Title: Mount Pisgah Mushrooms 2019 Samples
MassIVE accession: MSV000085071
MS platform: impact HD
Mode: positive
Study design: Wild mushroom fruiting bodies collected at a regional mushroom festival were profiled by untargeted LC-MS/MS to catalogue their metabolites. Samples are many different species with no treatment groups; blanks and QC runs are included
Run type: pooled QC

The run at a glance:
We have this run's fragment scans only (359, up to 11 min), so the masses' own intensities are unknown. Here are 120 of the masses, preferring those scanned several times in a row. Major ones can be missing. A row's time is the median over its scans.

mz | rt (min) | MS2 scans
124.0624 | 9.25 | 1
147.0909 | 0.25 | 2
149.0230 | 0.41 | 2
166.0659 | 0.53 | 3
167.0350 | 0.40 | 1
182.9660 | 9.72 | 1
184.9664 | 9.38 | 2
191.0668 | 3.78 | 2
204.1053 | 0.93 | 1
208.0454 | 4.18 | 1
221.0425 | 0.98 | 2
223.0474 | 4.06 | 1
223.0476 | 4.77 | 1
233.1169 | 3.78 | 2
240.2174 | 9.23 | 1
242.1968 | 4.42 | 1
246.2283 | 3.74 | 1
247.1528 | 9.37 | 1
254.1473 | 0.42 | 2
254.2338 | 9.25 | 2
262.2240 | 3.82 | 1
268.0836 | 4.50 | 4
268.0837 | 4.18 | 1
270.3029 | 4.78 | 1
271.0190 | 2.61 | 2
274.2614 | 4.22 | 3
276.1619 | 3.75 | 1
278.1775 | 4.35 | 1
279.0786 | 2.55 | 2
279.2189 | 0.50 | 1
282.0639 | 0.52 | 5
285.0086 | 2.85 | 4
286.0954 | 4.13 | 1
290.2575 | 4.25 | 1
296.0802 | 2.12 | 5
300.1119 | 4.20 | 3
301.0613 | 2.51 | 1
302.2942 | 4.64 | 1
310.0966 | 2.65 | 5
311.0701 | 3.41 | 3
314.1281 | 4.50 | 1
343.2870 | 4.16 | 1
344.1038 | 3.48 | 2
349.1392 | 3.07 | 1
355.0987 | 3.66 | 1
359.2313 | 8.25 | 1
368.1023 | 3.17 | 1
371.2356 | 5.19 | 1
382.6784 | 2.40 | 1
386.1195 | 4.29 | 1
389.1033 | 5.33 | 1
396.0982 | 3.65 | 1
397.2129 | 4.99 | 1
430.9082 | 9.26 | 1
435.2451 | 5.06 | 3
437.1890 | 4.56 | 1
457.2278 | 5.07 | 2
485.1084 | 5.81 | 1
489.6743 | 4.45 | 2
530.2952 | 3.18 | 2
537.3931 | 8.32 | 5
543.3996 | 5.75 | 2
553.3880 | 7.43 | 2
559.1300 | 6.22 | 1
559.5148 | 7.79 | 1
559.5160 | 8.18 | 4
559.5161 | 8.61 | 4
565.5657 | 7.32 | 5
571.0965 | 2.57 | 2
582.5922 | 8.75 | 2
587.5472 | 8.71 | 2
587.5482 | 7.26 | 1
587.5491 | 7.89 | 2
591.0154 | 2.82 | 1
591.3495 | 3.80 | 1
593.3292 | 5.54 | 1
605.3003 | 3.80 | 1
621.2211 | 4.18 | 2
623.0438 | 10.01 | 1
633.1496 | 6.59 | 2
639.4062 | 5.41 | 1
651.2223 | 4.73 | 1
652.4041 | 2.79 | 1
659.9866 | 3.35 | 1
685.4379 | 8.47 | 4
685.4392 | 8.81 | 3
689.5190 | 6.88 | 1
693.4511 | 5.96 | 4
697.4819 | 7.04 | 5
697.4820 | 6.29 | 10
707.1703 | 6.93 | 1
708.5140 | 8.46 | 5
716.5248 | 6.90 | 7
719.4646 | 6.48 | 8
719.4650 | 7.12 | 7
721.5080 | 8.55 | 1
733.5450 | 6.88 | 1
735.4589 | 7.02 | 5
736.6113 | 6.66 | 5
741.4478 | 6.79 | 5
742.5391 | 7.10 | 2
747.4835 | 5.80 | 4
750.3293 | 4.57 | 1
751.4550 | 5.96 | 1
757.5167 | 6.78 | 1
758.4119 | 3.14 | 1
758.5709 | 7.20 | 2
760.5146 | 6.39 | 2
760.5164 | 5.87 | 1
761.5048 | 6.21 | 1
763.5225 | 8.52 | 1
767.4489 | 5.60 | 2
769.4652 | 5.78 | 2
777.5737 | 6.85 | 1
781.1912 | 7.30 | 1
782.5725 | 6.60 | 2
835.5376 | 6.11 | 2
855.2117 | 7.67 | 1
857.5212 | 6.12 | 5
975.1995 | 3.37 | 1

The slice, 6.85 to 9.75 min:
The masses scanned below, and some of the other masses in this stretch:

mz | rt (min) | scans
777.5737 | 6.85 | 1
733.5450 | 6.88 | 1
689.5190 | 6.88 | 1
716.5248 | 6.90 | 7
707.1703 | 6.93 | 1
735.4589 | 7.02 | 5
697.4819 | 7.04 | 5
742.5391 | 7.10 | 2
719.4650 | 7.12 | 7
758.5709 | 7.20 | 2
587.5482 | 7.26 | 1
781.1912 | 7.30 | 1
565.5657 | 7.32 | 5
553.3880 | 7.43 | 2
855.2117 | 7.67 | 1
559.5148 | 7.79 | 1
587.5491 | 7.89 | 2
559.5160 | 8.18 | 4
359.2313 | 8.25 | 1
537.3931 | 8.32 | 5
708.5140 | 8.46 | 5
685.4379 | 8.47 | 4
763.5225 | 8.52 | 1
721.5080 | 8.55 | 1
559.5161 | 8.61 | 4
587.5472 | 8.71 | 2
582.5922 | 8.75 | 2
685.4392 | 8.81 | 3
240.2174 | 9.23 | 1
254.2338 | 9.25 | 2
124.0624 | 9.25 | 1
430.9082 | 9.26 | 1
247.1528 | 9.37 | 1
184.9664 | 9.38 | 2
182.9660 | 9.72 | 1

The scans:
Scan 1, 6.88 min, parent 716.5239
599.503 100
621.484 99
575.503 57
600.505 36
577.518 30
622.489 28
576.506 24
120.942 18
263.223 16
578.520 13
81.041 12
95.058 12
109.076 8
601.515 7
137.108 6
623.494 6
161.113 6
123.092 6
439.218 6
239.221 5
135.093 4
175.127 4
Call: Level 3: PE 34:2 | C39H74NO8P | [M+H]+. Sum composition; the individual chains are not resolved.
Peaks: m/z 263.223 C17H29NO+•; m/z 575.503 C37H67O4+ loss of C2H8NO4P; m/z 577.518 C37H69O4+ loss of C2H6NO4P; m/z 621.484 C34H70O7P+ loss of C5H5NO

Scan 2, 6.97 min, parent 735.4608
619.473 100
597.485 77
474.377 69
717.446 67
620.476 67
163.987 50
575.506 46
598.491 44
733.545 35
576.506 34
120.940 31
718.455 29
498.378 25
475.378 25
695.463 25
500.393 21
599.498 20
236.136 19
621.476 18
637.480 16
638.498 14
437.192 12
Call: Tentative composition C39H69NaO9P+. A better scan would help confirm this.

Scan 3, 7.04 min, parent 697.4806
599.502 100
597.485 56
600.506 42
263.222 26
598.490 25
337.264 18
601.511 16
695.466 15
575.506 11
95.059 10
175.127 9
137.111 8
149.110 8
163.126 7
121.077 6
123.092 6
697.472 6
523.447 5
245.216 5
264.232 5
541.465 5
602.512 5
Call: Likely formula C39H69O8P ([M+H]+, ion C39H70O8P+).
Peaks: m/z 263.222 C14H31O4+; m/z 523.447 C29H64O5P+ loss of C10H6O3; m/z 575.506 C37H67O4+ loss of C2H3O4P; m/z 597.485 C39H65O4+; m/z 599.502 C39H67O4+ loss of H3PO4

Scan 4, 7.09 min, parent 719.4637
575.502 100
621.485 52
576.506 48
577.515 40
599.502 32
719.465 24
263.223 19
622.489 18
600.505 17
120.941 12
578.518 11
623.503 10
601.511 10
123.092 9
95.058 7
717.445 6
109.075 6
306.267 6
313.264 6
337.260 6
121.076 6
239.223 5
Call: Comes out with scan 3, and together they fit one molecule, C39H69O8P, as [M+H]+ there and [M+Na]+ here. The ion is then C39H69NaO8P+.

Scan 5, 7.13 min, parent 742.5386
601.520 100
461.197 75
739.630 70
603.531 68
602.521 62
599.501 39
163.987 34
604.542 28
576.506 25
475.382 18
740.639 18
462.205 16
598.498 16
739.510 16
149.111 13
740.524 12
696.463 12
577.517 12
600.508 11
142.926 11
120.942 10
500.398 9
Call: Lipid: PE 36:3 (C41H76NO8P, [M+H]+). Sum composition; the individual chains are not resolved.
Peaks: m/z 577.517 C37H69O4+ loss of C4H8NO4P; m/z 598.498 C35H69NO4P+ loss of C6H8O4; m/z 599.501 C39H67O4+; m/z 601.520 C39H69O4+ loss of C2H8NO4P

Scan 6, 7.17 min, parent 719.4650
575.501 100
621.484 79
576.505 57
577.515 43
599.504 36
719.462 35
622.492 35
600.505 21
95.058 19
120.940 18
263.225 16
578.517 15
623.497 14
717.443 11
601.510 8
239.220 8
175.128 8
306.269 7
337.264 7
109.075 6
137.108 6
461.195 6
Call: Comes out with scan 3, and together they fit one molecule, C39H69O8P, as [M+H]+ there and [M+Na]+ here. The ion is then C39H69NaO8P+.

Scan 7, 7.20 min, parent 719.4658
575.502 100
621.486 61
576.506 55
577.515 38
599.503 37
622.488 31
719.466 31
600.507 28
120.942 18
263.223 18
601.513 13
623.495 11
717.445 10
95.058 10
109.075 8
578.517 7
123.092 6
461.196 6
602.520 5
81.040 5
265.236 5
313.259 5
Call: Elutes with scan 3, and the two masses fit one molecule, C39H69O8P, as [M+H]+ there and [M+Na]+ here. That would make the ion C39H69NaO8P+.

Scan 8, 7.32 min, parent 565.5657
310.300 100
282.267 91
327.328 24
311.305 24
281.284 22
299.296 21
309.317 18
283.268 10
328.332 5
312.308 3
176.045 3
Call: Tentative formulas, best first: C36H73N2O2+ 0.16.

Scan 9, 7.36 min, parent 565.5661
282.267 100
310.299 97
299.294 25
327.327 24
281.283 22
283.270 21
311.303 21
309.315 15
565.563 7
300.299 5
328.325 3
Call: Tentative formulas, best first: C36H73N2O2+ 0.37.

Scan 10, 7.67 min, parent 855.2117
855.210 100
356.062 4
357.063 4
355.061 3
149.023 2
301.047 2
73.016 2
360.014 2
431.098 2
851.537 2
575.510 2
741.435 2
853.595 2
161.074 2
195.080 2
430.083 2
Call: Tentative composition C42H40NaO18+.
Peaks: m/z 149.023 C8H5O3+; m/z 195.080 C14H11O+; m/z 301.047 C17H10NaO4+; m/z 357.063 C9H18NaO13+; m/z 431.098 C21H19O10+; m/z 855.210 precursor

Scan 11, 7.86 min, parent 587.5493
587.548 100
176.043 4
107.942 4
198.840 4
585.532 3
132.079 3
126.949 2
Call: Likely inorganic or metal-containing ion.

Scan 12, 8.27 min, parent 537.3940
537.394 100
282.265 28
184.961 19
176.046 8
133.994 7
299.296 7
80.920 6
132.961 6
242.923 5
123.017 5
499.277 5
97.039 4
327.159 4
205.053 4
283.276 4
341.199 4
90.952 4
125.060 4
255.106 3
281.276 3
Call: By mass alone: 125.060 C7H9O2+, 97.039 C4H5N2O+.

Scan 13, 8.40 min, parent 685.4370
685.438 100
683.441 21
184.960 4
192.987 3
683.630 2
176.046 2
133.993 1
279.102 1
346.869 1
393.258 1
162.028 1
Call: Tentative composition C42H63NaO4P+. This ion alone may not settle the call.

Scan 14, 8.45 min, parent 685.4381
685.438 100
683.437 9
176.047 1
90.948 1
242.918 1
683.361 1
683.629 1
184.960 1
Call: Composition C42H63NaO4P+; not identified further. This ion alone may not settle the call.

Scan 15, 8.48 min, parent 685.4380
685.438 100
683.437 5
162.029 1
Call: Composition C42H63NaO4P+; not identified further. This ion alone may not settle the call.

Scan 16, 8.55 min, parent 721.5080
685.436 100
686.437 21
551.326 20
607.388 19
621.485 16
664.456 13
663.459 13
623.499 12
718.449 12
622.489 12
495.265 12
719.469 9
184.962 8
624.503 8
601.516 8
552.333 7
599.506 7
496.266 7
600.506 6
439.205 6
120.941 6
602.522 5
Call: Tentative composition C44H70N2O4P+. This ion alone may not settle the call. Some main peaks are unassigned, so the spectrum may be mixed.

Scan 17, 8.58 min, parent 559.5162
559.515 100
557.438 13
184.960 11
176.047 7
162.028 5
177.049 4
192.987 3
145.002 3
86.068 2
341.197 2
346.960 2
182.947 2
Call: Likely inorganic or metal-containing ion. A better scan would help confirm this.

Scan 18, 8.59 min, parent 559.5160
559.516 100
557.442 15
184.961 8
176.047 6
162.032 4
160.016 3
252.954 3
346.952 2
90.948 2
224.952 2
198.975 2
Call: Likely inorganic or metal-containing ion. A better scan would help confirm this.

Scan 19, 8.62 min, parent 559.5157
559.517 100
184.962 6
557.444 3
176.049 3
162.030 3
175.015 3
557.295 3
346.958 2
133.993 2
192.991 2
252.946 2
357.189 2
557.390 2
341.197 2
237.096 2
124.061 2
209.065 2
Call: Likely inorganic or metal-containing ion. A better scan would help confirm this.

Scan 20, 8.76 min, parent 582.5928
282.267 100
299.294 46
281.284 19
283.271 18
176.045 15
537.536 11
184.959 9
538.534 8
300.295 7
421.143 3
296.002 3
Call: Tentative formulas, best first: C36H76N3O2+ 0.13. Mass differences fit C2H7N to 537.536.

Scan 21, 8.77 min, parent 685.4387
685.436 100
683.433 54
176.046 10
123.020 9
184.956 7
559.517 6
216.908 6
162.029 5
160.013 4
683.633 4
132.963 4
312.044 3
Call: Tentative composition C42H63NaO4P+. This ion alone may not settle the call.

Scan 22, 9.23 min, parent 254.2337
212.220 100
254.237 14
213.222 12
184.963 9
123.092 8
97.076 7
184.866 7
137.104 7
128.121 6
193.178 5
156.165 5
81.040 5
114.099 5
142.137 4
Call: By mass alone: 123.092 C7H11N2+, 97.076 C5H9N2+.

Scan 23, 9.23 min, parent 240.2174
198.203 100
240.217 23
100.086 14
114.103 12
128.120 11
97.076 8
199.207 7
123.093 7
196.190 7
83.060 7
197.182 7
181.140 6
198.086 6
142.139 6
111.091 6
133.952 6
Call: By mass alone: 111.091 C6H11N2+, 100.086 C4H10N3+, 97.076 C5H9N2+, 83.060 C4H7N2+.

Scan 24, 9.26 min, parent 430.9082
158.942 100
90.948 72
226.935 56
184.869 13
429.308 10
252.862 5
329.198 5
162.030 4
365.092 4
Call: Likely inorganic or metal-containing ion.

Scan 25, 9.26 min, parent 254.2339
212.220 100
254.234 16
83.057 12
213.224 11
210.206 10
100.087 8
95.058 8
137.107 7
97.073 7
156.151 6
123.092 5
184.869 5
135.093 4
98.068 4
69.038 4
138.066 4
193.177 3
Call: By mass alone: 137.107 C8H13N2+, 123.092 C7H11N2+, 100.087 C4H10N3+.

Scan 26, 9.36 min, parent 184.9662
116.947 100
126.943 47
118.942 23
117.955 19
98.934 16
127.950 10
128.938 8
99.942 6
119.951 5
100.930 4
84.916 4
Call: Likely inorganic or metal-containing ion.

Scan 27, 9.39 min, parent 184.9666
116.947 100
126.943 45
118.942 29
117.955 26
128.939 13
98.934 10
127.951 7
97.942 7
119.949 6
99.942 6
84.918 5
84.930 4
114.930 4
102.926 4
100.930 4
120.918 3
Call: Likely inorganic or metal-containing ion.

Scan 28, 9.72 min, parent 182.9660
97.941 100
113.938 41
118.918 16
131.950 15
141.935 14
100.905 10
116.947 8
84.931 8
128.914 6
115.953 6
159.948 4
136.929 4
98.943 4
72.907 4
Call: Likely inorganic or metal-containing ion.

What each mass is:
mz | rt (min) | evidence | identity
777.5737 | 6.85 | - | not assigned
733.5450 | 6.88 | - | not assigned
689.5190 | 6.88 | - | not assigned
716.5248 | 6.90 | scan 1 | PE 34:2, C39H74NO8P [M+H]+
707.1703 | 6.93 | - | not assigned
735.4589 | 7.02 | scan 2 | tentatively C39H69NaO9P+
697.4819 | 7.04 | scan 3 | probably C39H69O8P [M+H]+
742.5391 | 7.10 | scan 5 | PE 36:3, C41H76NO8P [M+H]+
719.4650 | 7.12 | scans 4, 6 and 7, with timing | probably [M+Na]+ of the molecule that gives 697.4819 (C39H69O8P)
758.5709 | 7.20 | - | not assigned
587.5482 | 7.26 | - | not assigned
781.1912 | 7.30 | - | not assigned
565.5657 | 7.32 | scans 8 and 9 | not assigned
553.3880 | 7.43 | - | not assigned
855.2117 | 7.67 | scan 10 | tentatively C42H40NaO18+
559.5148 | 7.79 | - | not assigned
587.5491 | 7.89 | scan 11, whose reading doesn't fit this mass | not assigned
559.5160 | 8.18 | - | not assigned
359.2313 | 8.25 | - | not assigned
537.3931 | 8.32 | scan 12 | not assigned
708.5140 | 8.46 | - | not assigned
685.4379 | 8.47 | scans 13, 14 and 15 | tentatively C42H63NaO4P+
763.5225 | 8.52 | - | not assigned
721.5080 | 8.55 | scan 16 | tentatively C44H70N2O4P+ (the spectrum may be mixed)
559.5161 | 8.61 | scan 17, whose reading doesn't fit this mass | not assigned
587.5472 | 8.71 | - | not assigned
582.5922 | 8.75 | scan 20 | not assigned
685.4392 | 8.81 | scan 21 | tentatively C42H63NaO4P+
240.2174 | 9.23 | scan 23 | not assigned
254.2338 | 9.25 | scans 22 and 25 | not assigned
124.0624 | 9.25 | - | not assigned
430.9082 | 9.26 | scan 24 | probably an inorganic or metal-containing ion
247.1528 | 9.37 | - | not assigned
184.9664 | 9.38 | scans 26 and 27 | probably an inorganic or metal-containing ion
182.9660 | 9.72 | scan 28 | probably an inorganic or metal-containing ion

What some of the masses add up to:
- At 7.04 min, 2 masses probably come from one molecule, C39H69O8P: 697.4819 [M+H]+ and 719.4650 [M+Na]+.